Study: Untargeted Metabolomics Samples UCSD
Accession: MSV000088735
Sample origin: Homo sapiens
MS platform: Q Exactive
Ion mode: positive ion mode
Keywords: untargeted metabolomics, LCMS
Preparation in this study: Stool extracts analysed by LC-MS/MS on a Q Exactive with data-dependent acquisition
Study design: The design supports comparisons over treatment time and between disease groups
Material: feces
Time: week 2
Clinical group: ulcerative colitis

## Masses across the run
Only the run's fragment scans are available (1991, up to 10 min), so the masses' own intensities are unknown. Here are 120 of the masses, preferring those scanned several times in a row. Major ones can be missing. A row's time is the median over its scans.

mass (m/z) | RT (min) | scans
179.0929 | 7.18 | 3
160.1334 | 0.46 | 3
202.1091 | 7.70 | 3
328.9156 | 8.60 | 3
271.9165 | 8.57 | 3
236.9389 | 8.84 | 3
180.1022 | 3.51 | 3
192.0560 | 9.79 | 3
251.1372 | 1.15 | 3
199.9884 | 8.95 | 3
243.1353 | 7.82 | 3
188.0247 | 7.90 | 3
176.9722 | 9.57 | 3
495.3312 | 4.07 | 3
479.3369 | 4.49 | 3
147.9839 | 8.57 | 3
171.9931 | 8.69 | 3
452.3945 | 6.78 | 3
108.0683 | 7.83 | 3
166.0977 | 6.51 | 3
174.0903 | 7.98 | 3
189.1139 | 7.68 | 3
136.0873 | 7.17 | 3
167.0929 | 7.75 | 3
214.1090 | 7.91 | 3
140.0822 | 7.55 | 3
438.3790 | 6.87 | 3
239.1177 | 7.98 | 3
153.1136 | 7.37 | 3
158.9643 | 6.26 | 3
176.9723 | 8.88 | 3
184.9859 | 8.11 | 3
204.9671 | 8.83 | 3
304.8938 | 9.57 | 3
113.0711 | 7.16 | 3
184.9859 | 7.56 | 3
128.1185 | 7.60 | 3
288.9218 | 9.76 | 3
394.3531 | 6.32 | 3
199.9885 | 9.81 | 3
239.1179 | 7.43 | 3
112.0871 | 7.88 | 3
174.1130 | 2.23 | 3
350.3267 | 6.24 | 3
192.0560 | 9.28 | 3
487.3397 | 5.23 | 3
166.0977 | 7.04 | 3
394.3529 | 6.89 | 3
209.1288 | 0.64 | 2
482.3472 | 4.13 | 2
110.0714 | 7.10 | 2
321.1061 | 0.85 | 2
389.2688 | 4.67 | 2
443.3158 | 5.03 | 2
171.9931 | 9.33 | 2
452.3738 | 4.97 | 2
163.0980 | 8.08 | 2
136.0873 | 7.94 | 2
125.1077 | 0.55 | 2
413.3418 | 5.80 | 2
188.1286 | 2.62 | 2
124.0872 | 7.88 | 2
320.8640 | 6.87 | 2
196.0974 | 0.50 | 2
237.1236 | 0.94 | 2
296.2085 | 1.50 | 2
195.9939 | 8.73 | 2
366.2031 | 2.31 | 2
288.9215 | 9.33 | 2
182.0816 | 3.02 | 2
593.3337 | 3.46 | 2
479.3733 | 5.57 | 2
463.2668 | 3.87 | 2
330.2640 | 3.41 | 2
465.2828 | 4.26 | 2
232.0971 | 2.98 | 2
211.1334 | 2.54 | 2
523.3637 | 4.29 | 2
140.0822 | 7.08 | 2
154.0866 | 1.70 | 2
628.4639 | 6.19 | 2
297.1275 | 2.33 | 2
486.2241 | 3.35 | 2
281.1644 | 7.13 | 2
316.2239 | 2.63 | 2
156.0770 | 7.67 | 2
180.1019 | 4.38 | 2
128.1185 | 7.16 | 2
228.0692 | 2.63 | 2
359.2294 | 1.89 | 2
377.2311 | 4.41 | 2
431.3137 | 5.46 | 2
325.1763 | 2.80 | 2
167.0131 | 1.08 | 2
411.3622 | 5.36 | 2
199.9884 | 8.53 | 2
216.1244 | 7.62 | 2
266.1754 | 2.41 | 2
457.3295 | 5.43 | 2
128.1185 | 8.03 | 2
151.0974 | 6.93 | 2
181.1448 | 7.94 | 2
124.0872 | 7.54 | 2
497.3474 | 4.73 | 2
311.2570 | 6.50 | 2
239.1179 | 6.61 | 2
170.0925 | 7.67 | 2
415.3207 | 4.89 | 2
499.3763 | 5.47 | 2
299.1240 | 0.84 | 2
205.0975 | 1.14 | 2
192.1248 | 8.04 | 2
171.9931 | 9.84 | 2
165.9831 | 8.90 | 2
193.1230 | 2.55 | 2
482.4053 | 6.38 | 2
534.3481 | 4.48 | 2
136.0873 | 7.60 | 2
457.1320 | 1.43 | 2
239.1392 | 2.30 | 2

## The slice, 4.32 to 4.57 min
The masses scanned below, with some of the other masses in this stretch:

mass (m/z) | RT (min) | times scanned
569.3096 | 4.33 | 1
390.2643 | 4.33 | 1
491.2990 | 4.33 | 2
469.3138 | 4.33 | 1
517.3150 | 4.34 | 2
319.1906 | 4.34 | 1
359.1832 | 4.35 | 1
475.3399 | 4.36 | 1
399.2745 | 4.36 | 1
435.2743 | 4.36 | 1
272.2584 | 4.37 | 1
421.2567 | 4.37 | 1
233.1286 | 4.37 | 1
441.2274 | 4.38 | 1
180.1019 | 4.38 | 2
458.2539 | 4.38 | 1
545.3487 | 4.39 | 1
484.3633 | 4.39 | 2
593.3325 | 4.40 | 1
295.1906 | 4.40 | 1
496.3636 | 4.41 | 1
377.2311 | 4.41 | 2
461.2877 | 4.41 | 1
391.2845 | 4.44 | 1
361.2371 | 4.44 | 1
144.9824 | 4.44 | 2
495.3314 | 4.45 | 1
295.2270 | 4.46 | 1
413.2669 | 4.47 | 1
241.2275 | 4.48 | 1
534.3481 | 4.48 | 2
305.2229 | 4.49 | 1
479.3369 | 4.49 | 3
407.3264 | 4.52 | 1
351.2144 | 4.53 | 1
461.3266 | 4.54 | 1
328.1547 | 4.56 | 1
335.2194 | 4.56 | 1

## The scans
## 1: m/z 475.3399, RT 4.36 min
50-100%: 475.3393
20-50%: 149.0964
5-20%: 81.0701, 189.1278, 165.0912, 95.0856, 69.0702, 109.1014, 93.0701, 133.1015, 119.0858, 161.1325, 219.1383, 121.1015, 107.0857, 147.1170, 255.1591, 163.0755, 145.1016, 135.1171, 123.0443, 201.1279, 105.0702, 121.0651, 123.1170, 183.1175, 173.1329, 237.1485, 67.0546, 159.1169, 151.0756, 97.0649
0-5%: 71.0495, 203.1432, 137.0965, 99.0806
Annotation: Likely formula C27H48O5 ([M+Na]+, ion C27H48NaO5+). Another ion of the same compound would help confirm this. Estimated probability 0.88.
Assigned peaks:
67.0546 = C5H7+
69.0702 = C5H9+
71.0495 = C4H7O+
81.0701 = C6H9+
93.0701 = C7H9+
95.0856 = C7H11+
97.0649 = C6H9O+
99.0806 = C6H11O+
105.0702 = C8H9+
107.0857 = C8H11+
109.1014 = C8H13+
119.0858 = C9H11+
121.0651 = C8H9O+
121.1015 = C9H13+
123.0443 = C7H7O2+
123.1170 = C9H15+
133.1015 = C10H13+
135.1171 = C10H15+
137.0965 = C9H13O+
145.1016 = C11H13+
147.1170 = C11H15+
149.0964 = C10H13O+
151.0756 = C9H11O2+
159.1169 = C12H15+
161.1325 = C12H17+
163.0755 = C10H11O2+
165.0912 = C10H13O2+
173.1329 = C13H17+
183.1175 = C14H15+
189.1278 = C13H17O+
201.1279 = C14H17O+
203.1432 = C14H19O+
219.1383 = C14H19O2+
237.1485 = C14H21O3+
255.1591 = C14H23O4+
475.3393 = C27H48NaO5+ precursor

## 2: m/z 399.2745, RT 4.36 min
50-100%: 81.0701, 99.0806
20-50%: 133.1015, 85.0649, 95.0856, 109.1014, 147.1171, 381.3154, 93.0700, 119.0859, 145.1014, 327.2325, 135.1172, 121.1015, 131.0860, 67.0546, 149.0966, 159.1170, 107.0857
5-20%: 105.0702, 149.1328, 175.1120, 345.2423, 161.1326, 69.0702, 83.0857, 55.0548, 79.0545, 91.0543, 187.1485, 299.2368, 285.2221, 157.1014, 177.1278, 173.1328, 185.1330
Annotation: Likely formula C22H38O6 ([M+H]+, ion C22H39O6+). Estimated probability 0.85.
Assigned peaks:
55.0548 = C4H7+
67.0546 = C5H7+
69.0702 = C5H9+
79.0545 = C6H7+
81.0701 = C6H9+
83.0857 = C6H11+
85.0649 = C5H9O+
91.0543 = C7H7+
93.0700 = C7H9+
95.0856 = C7H11+
99.0806 = C6H11O+
105.0702 = C8H9+
107.0857 = C8H11+
109.1014 = C8H13+
119.0859 = C9H11+
121.1015 = C9H13+
131.0860 = C10H11+
133.1015 = C10H13+
135.1172 = C10H15+
145.1014 = C11H13+
147.1171 = C11H15+
149.0966 = C10H13O+
149.1328 = C11H17+
157.1014 = C12H13+
159.1170 = C12H15+
161.1326 = C12H17+
173.1328 = C13H17+
175.1120 = C12H15O+
177.1278 = C12H17O+
185.1330 = C14H17+
187.1485 = C14H19+
285.2221 = C20H29O+
299.2368 = C21H31O+
327.2325 = C22H31O2+
345.2423 = C22H33O3+ (loss of 3 H2O)

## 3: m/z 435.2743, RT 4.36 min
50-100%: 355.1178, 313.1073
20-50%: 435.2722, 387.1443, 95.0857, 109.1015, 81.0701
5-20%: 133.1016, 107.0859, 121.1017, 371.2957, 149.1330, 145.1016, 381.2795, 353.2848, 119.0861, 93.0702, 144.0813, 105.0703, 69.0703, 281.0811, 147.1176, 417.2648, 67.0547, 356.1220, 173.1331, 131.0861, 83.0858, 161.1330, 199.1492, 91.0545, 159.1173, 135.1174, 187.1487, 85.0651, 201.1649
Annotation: Best ion formula, uncertain: C25H39O6+. Estimated probability 0.83.
Assigned peaks:
67.0547 = C5H7+
69.0703 = C5H9+
81.0701 = C6H9+
83.0858 = C6H11+
85.0651 = C5H9O+
91.0545 = C7H7+
93.0702 = C7H9+
95.0857 = C7H11+
105.0703 = C8H9+
107.0859 = C8H11+
109.1015 = C8H13+
119.0861 = C9H11+
121.1017 = C9H13+
131.0861 = C10H11+
133.1016 = C10H13+
135.1174 = C10H15+
145.1016 = C11H13+
147.1176 = C11H15+
149.1330 = C11H17+
159.1173 = C12H15+
161.1330 = C12H17+
173.1331 = C13H17+
187.1487 = C14H19+
199.1492 = C15H19+
201.1649 = C15H21+
417.2648 = C25H37O5+ (loss of H2O)
435.2722 = C25H39O6+ precursor

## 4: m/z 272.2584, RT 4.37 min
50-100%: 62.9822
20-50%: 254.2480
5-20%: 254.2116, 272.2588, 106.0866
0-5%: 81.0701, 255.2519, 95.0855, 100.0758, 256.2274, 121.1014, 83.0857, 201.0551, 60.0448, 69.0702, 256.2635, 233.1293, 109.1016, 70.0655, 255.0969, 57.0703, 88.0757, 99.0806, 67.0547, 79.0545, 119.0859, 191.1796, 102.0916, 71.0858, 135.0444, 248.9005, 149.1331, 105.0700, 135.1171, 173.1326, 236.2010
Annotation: The ion is C16H34NO2+. Some main peaks are unassigned, so the spectrum may be mixed.

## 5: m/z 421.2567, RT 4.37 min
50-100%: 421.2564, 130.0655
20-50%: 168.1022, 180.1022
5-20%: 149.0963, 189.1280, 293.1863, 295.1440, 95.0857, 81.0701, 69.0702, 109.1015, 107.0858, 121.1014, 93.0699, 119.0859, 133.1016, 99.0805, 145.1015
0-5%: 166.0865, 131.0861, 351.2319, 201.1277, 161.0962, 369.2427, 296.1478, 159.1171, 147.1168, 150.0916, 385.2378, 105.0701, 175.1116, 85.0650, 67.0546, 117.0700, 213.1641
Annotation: Appears at about the same time as scan 2, and the two masses fit one molecule, C22H38O6, as [M+H]+ there and [M+Na]+ here. The ion is then C22H38NaO6+.

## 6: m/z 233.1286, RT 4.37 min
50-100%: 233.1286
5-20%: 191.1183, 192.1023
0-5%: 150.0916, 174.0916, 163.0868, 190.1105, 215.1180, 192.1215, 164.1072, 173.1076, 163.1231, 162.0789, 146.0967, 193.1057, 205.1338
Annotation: The ion is C13H17N2O2+. Estimated probability 1.00.
Assigned peaks:
146.0967 = C10H12N+ (loss of C3H5NO2)
150.0916 = C9H12NO+ (loss of C4H5NO)
163.0868 = C9H11N2O+ (loss of C4H6O)
163.1231 = C10H15N2+ (loss of C3H2O2)
164.1072 = C10H14NO+ (loss of C3H3NO)
173.1076 = C11H13N2+ (loss of C2H4O2)
174.0916 = C11H12NO+ (loss of C2H5NO)
190.1105 = C11H14N2O+•
191.1183 = C11H15N2O+ (loss of C2H2O)
192.1023 = C11H14NO2+ (loss of C2H3N)
215.1180 = C13H15N2O+ (loss of H2O)
233.1286 = C13H17N2O2+ precursor

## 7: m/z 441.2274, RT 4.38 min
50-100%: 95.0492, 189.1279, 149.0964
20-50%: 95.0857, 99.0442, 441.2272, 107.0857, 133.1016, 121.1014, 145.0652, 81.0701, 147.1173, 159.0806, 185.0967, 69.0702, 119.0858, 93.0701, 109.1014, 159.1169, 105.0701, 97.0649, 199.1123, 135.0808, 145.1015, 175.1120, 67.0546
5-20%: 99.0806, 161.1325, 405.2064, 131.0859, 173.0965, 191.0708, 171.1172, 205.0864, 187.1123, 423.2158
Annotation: The ion is C26H33O6+. Estimated probability 0.99.
Assigned peaks:
67.0546 = C5H7+
69.0702 = C5H9+
81.0701 = C6H9+
93.0701 = C7H9+
95.0492 = C6H7O+
95.0857 = C7H11+
97.0649 = C6H9O+
99.0442 = C5H7O2+
99.0806 = C6H11O+
105.0701 = C8H9+
107.0857 = C8H11+
109.1014 = C8H13+
119.0858 = C9H11+
121.1014 = C9H13+
131.0859 = C10H11+
133.1016 = C10H13+
135.0808 = C9H11O+
145.0652 = C10H9O+
145.1015 = C11H13+
147.1173 = C11H15+
149.0964 = C10H13O+
159.0806 = C11H11O+
159.1169 = C12H15+
161.1325 = C12H17+
171.1172 = C13H15+
173.0965 = C12H13O+
175.1120 = C12H15O+
185.0967 = C13H13O+
187.1123 = C13H15O+
189.1279 = C13H17O+
191.0708 = C11H11O3+
199.1123 = C14H15O+
205.0864 = C12H13O3+
405.2064 = C26H29O4+ (loss of 2 H2O)
423.2158 = C26H31O5+ (loss of H2O)
441.2272 = C26H33O6+ precursor

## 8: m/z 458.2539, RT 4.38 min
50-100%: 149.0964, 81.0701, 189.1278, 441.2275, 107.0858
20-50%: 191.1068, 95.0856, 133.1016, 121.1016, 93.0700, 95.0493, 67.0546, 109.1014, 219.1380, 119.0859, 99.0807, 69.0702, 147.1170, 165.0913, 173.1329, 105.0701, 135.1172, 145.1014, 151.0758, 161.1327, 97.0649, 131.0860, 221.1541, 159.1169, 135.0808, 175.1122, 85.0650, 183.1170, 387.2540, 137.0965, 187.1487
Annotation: Likely formula C26H32O6 ([M+NH4]+, ion C26H36NO6+). Estimated probability 0.78.
Assigned peaks:
67.0546 = C5H7+
69.0702 = C5H9+
81.0701 = C6H9+
85.0650 = C5H9O+
93.0700 = C7H9+
95.0493 = C6H7O+
95.0856 = C7H11+
97.0649 = C6H9O+
99.0807 = C6H11O+
105.0701 = C8H9+
107.0858 = C8H11+
109.1014 = C8H13+
119.0859 = C9H11+
121.1016 = C9H13+
131.0860 = C10H11+
133.1016 = C10H13+
135.0808 = C9H11O+
135.1172 = C10H15+
137.0965 = C9H13O+
145.1014 = C11H13+
147.1170 = C11H15+
149.0964 = C10H13O+
151.0758 = C9H11O2+
159.1169 = C12H15+
161.1327 = C12H17+
165.0913 = C10H13O2+
173.1329 = C13H17+
175.1122 = C12H15O+
183.1170 = C14H15+
187.1487 = C14H19+
189.1278 = C13H17O+
191.1068 = C12H15O2+
219.1380 = C14H19O2+
221.1541 = C14H21O2+
387.2540 = C24H35O4+ (loss of C2HNO2)
441.2275 = C26H33O6+ (loss of NH3)

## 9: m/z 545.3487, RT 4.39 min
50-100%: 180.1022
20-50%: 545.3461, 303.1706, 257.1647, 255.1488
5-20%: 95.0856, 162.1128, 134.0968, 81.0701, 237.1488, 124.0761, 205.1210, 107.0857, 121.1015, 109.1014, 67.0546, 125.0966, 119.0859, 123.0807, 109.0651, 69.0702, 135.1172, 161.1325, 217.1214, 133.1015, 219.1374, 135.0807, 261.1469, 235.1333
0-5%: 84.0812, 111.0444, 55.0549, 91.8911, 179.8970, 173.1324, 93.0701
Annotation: Best ion formula, uncertain: C33H45N4O3+. Estimated probability 0.57.
Assigned peaks:
55.0549 = C4H7+
67.0546 = C5H7+
69.0702 = C5H9+
81.0701 = C6H9+
84.0812 = C5H10N+
93.0701 = C7H9+
95.0856 = C7H11+
107.0857 = C8H11+
109.0651 = C7H9O+
109.1014 = C8H13+
111.0444 = C6H7O2+
119.0859 = C9H11+
121.1015 = C9H13+
123.0807 = C8H11O+
124.0761 = C7H10NO+
125.0966 = C8H13O+
133.1015 = C10H13+
134.0968 = C9H12N+
135.0807 = C9H11O+
135.1172 = C10H15+
161.1325 = C12H17+
162.1128 = C7H16NO3+
173.1324 = C13H17+
180.1022 = C10H14NO2+
235.1333 = C14H19O3+
237.1488 = C14H21O3+
255.1488 = C16H19N2O+
257.1647 = C16H21N2O+
303.1706 = C17H23N2O3+
545.3461 = C33H45N4O3+ precursor

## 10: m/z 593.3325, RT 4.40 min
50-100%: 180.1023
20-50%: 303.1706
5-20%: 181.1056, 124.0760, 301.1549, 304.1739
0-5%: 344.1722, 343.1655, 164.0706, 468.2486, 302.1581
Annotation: [M+H]+ of C33H44N4O6; best candidate, uncertain: Urobilinogen, CCC1=C(C)C(Cc2[nH]c(Cc3[nH]c(CC4NC(=O)C(C)=C4CC)c(C)c3CCC(=O)O)c(CCC(=O)O)c2C)NC1=O. Estimated probability 0.64. Class: Tetrapyrroles and derivatives.
Chance of each structure for C33H44N4O6 [M+H]+:
Urobilinogen, CCC1=C(C)C(Cc2[nH]c(Cc3[nH]c(CC4NC(=O)C(C)=C4CC)c(C)c3CCC(=O)O)c(CCC(=O)O)c2C)NC1=O (64%)
CCC1=C(C)C(Cc2[nH]c(Cc3[nH]c(CC4NC(=O)C(CC)=C4C)c(C)c3CCC(=O)O)c(CCC(=O)O)c2C)NC1=O (6%)
other (30%)
Assigned peaks:
124.0760 = C7H10NO+
180.1023 = C10H14NO2+
301.1549 = C17H21N2O3+
303.1706 = C17H23N2O3+

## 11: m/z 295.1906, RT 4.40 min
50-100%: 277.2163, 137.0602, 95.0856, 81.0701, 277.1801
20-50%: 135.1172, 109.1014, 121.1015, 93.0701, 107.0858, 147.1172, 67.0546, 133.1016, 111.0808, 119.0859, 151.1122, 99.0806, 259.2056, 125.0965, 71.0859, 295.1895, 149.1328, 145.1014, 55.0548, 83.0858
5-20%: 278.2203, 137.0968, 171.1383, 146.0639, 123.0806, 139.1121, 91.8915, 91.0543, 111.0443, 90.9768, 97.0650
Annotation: Likely formula C17H26O4 ([M+H]+, ion C17H27O4+). Estimated probability 0.84.
Assigned peaks:
55.0548 = C4H7+
67.0546 = C5H7+
71.0859 = C5H11+
81.0701 = C6H9+
83.0858 = C6H11+
91.0543 = C7H7+
93.0701 = C7H9+
95.0856 = C7H11+
97.0650 = C6H9O+
99.0806 = C6H11O+
107.0858 = C8H11+
109.1014 = C8H13+
111.0443 = C6H7O2+
111.0808 = C7H11O+
119.0859 = C9H11+
121.1015 = C9H13+
123.0806 = C8H11O+
125.0965 = C8H13O+
133.1016 = C10H13+
135.1172 = C10H15+
137.0602 = C8H9O2+
137.0968 = C9H13O+
139.1121 = C9H15O+
145.1014 = C11H13+
147.1172 = C11H15+
149.1328 = C11H17+
151.1122 = C10H15O+
171.1383 = C10H19O2+
277.1801 = C17H25O3+ (loss of H2O)
295.1895 = C17H27O4+ precursor

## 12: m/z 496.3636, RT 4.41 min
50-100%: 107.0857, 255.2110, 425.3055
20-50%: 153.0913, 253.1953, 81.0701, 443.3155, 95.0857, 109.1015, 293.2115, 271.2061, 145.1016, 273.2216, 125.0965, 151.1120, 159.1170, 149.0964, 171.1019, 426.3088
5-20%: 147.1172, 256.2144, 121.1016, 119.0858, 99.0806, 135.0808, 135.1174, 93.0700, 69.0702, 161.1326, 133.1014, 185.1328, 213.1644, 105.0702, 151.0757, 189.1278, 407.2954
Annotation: The ion is C28H50NO6+. Estimated probability 0.97. Class: Steroids and steroid derivatives.
Assigned peaks:
69.0702 = C5H9+
81.0701 = C6H9+
93.0700 = C7H9+
95.0857 = C7H11+
99.0806 = C6H11O+
105.0702 = C8H9+
107.0857 = C8H11+
109.1015 = C8H13+
119.0858 = C9H11+
121.1016 = C9H13+
125.0965 = C8H13O+
133.1014 = C10H13+
135.0808 = C9H11O+
135.1174 = C10H15+
145.1016 = C11H13+
147.1172 = C11H15+
149.0964 = C10H13O+
151.0757 = C9H11O2+
151.1120 = C10H15O+
153.0913 = C9H13O2+
159.1170 = C12H15+
161.1326 = C12H17+
171.1019 = C9H15O3+
185.1328 = C14H17+
189.1278 = C13H17O+
213.1644 = C16H21+
253.1953 = C19H25+
255.2110 = C19H27+
271.2061 = C19H27O+
273.2216 = C19H29O+
293.2115 = C18H29O3+
407.2954 = C28H39O2+
425.3055 = C28H41O3+
443.3155 = C28H43O4+ (loss of 2 H2O + NH3)

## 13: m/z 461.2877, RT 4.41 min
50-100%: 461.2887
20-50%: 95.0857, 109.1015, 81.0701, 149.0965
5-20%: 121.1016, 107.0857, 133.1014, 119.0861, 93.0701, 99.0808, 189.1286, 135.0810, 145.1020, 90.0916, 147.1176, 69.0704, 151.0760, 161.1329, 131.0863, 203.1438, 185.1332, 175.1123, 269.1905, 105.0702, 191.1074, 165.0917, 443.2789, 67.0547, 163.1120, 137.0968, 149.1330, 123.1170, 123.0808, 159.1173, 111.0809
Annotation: Likely formula C25H42O6 ([M+Na]+, ion C25H42NaO6+). Estimated probability 0.85.
Assigned peaks:
67.0547 = C5H7+
69.0704 = C5H9+
81.0701 = C6H9+
93.0701 = C7H9+
95.0857 = C7H11+
99.0808 = C6H11O+
105.0702 = C8H9+
107.0857 = C8H11+
109.1015 = C8H13+
111.0809 = C7H11O+
119.0861 = C9H11+
121.1016 = C9H13+
123.0808 = C8H11O+
123.1170 = C9H15+
131.0863 = C10H11+
133.1014 = C10H13+
135.0810 = C9H11O+
137.0968 = C9H13O+
145.1020 = C11H13+
147.1176 = C11H15+
149.0965 = C10H13O+
149.1330 = C11H17+
151.0760 = C9H11O2+
159.1173 = C12H15+
161.1329 = C12H17+
163.1120 = C11H15O+
165.0917 = C10H13O2+
175.1123 = C12H15O+
185.1332 = C14H17+
189.1286 = C13H17O+
191.1074 = C12H15O2+
203.1438 = C14H19O+
443.2789 = C25H40NaO5+ (loss of H2O)
461.2887 = C25H42NaO6+ precursor

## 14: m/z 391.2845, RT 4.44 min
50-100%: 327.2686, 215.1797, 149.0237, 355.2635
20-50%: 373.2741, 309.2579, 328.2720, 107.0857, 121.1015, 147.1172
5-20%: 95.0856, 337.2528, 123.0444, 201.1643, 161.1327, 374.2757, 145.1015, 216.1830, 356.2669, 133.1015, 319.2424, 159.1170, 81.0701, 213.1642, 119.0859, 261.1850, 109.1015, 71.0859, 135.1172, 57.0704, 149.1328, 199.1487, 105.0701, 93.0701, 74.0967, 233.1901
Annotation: Formula C24H38O4, ion [M+H]+. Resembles 12-Ketolithocholic acid (CC(CCC(=O)O)C1CCC2C3CCC4CC(O)CCC4(C)C3CC(=O)C12C) but not peak for peak; possibly an isomer. Class: Steroids and steroid derivatives.
Assigned peaks:
95.0856 = C7H11+
105.0701 = C8H9+
107.0857 = C8H11+
109.1015 = C8H13+
119.0859 = C9H11+
121.1015 = C9H13+
133.1015 = C10H13+
135.1172 = C10H15+
145.1015 = C11H13+
147.1172 = C11H15+
149.1328 = C11H17+
159.1170 = C12H15+
161.1327 = C12H17+
199.1487 = C15H19+
201.1643 = C15H21+
213.1642 = C16H21+
215.1797 = C16H23+
261.1850 = C17H25O2+
309.2579 = C23H33+
319.2424 = C24H31+
327.2686 = C23H35O+ (loss of CH2O2 + H2O)
337.2528 = C24H33O+ (loss of 3 H2O)
355.2635 = C24H35O2+ (loss of 2 H2O)
373.2741 = C24H37O3+ (loss of H2O)

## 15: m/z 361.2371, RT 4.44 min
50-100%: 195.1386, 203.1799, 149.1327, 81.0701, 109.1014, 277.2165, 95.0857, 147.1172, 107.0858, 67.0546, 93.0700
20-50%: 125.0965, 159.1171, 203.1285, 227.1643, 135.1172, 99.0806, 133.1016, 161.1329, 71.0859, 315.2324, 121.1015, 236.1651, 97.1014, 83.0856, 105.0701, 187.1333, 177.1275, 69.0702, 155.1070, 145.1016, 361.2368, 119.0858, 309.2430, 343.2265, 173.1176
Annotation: The ion is C22H33O4+. Estimated probability 0.99.
Assigned peaks:
67.0546 = C5H7+
69.0702 = C5H9+
71.0859 = C5H11+
81.0701 = C6H9+
83.0856 = C6H11+
93.0700 = C7H9+
95.0857 = C7H11+
97.1014 = C7H13+
99.0806 = C6H11O+
105.0701 = C8H9+
107.0858 = C8H11+
109.1014 = C8H13+
119.0858 = C9H11+
121.1015 = C9H13+
125.0965 = C8H13O+
133.1016 = C10H13+
135.1172 = C10H15+
145.1016 = C11H13+
147.1172 = C11H15+
149.1327 = C11H17+
155.1070 = C9H15O2+
159.1171 = C12H15+
161.1329 = C12H17+
173.1176 = C9H17O3+
177.1275 = C12H17O+
187.1333 = C10H19O3+
195.1386 = C12H19O2+
203.1285 = C10H19O4+
203.1799 = C15H23+
227.1643 = C13H23O3+
277.2165 = C18H29O2+ (loss of C4H4O2)
315.2324 = C21H31O2+ (loss of CH2O2)
343.2265 = C22H31O3+ (loss of H2O)
361.2368 = C22H33O4+ precursor

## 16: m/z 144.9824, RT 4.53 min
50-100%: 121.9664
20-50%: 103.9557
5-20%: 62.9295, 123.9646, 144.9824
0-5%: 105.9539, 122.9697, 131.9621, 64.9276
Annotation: Likely inorganic or metal-containing ion. Estimated probability 0.80.

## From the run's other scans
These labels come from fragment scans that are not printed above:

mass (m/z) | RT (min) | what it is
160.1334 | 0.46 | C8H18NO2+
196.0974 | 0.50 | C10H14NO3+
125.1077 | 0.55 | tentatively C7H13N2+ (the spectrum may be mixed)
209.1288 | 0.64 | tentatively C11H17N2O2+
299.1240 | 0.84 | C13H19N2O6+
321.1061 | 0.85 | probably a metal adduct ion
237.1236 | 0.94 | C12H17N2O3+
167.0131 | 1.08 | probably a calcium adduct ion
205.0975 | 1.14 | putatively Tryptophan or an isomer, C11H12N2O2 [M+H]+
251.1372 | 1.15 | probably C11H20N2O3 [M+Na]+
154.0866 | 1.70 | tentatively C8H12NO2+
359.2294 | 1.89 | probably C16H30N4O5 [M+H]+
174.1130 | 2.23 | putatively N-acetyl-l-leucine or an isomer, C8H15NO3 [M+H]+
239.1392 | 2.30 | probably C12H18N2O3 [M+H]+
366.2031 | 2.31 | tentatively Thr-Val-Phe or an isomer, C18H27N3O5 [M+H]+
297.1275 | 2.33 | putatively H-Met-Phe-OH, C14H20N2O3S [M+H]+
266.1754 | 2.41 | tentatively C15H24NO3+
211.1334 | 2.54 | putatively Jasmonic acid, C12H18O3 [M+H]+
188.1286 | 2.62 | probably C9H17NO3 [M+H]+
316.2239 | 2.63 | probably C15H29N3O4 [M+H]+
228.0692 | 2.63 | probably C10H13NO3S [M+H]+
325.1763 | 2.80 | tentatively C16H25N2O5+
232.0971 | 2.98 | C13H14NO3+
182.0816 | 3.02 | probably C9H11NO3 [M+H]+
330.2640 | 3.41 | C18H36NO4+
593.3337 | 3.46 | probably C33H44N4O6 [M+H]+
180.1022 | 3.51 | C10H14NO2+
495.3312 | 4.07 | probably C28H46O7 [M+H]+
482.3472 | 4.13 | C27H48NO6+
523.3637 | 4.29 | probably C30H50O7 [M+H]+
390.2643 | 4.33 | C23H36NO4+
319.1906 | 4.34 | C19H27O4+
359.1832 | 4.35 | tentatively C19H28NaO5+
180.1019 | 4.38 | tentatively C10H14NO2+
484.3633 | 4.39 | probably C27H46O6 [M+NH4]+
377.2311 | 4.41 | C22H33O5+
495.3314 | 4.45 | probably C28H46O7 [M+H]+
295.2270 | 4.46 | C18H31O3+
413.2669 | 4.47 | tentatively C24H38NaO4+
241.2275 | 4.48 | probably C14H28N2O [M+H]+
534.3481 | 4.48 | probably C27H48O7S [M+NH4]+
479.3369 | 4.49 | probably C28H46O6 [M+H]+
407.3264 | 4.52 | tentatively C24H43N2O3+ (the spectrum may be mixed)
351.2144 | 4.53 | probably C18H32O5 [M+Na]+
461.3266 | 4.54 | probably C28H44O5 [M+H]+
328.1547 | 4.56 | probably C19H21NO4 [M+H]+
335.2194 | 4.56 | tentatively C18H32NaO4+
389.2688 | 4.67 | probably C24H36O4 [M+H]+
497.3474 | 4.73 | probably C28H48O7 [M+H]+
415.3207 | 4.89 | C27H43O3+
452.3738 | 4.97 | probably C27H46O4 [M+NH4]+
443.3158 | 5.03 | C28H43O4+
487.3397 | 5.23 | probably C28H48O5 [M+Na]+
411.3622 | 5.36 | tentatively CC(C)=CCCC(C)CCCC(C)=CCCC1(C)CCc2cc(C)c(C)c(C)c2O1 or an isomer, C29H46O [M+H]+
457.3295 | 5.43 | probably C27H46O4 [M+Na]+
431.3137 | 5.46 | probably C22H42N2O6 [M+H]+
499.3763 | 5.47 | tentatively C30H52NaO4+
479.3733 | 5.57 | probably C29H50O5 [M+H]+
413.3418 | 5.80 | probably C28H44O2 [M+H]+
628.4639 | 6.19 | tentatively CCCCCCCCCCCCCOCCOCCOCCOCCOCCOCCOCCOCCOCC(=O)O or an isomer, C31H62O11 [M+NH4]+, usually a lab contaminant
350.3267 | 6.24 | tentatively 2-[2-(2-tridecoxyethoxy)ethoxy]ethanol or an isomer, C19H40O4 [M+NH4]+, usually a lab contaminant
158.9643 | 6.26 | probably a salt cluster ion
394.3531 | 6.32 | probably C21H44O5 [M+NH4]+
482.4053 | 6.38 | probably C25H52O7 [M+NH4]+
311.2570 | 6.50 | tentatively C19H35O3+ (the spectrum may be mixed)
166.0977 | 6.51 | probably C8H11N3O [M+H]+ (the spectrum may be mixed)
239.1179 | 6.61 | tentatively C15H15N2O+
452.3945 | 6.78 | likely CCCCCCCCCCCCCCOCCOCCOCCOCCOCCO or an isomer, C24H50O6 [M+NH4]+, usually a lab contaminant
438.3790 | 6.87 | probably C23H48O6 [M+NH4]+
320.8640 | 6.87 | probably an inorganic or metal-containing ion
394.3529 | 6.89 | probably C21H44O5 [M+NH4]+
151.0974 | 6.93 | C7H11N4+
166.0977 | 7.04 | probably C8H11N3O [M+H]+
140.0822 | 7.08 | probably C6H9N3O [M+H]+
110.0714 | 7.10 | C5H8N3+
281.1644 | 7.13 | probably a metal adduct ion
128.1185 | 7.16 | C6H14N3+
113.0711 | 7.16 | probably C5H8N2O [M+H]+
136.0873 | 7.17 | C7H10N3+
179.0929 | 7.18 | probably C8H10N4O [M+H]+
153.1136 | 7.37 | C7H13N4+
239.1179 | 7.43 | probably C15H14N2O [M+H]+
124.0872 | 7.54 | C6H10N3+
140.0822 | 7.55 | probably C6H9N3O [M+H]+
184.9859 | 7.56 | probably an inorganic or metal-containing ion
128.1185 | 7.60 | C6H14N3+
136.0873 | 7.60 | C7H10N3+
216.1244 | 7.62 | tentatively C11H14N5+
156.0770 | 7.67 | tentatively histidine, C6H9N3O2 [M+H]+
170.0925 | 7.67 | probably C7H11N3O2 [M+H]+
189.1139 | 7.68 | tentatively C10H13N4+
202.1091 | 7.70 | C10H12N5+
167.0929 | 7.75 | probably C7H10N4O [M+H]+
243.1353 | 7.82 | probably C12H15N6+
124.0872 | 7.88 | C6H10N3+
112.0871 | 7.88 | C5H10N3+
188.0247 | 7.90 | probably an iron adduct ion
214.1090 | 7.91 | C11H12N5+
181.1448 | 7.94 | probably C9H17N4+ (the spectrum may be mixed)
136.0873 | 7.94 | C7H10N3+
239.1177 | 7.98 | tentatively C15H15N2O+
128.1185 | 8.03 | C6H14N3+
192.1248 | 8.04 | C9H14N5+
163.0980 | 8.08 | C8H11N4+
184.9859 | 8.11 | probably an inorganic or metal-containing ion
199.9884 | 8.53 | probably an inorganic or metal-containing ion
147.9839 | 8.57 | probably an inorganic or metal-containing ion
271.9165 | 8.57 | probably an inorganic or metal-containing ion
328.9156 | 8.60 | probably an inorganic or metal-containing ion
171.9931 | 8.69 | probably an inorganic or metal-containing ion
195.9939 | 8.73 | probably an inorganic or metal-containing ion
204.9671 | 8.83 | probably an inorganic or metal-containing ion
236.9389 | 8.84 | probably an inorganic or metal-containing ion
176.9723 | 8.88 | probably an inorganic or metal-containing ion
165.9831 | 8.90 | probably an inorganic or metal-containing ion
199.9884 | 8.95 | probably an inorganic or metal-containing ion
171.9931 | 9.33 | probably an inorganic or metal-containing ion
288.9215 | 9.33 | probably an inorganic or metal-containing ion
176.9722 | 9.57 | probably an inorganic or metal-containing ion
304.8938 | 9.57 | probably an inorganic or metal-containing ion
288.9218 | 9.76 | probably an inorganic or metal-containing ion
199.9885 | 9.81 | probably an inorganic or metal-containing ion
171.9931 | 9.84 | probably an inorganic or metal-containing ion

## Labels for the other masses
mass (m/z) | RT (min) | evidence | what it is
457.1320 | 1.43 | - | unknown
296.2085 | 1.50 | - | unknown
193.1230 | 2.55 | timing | probably [M+H-H2O]+ of the molecule that gives 211.1334 (putatively Jasmonic acid)
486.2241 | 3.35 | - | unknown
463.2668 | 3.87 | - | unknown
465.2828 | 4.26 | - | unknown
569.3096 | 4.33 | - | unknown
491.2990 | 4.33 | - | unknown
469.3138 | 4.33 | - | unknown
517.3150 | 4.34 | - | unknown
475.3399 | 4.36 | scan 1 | probably C27H48O5 [M+Na]+
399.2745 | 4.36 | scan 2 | probably C22H38O6 [M+H]+
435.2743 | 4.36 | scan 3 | tentatively C25H39O6+
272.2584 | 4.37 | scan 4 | probably C16H34NO2+ (the spectrum may be mixed)
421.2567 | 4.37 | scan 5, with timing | probably [M+Na]+ of the molecule that gives 399.2745 (C22H38O6)
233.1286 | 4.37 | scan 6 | C13H17N2O2+
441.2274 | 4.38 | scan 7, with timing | probably [M+H]+ of the molecule that gives 458.2539 (C26H32O6)
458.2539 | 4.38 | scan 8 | probably C26H32O6 [M+NH4]+
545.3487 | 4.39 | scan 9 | tentatively C33H45N4O3+
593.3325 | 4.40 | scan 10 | tentatively Urobilinogen, C33H44N4O6 [M+H]+
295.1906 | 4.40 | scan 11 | probably C17H26O4 [M+H]+
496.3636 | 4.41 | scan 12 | C28H50NO6+
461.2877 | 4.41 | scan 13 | probably C25H42O6 [M+Na]+
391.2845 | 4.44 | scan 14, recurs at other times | tentatively 12-Ketolithocholic acid or an isomer, C24H38O4 [M+H]+ (perhaps background, or a peak's tail)
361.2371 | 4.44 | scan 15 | C22H33O4+
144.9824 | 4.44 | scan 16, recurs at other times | probably an inorganic or metal-containing ion (perhaps background, or a peak's tail)
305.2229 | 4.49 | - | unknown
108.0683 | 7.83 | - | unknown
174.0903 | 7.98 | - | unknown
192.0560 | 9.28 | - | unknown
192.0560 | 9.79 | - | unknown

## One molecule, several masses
- At 2.54 min, 2 masses probably come from one molecule, putatively Jasmonic acid (C12H18O3): 211.1334 [M+H]+ and 193.1230 [M+H-H2O]+.
- At 4.36 min, 2 masses probably come from one molecule, C22H38O6: 399.2745 [M+H]+ and 421.2567 [M+Na]+.
- At 4.38 min, 2 masses probably come from one molecule, C26H32O6: 458.2539 [M+NH4]+ and 441.2274 [M+H]+.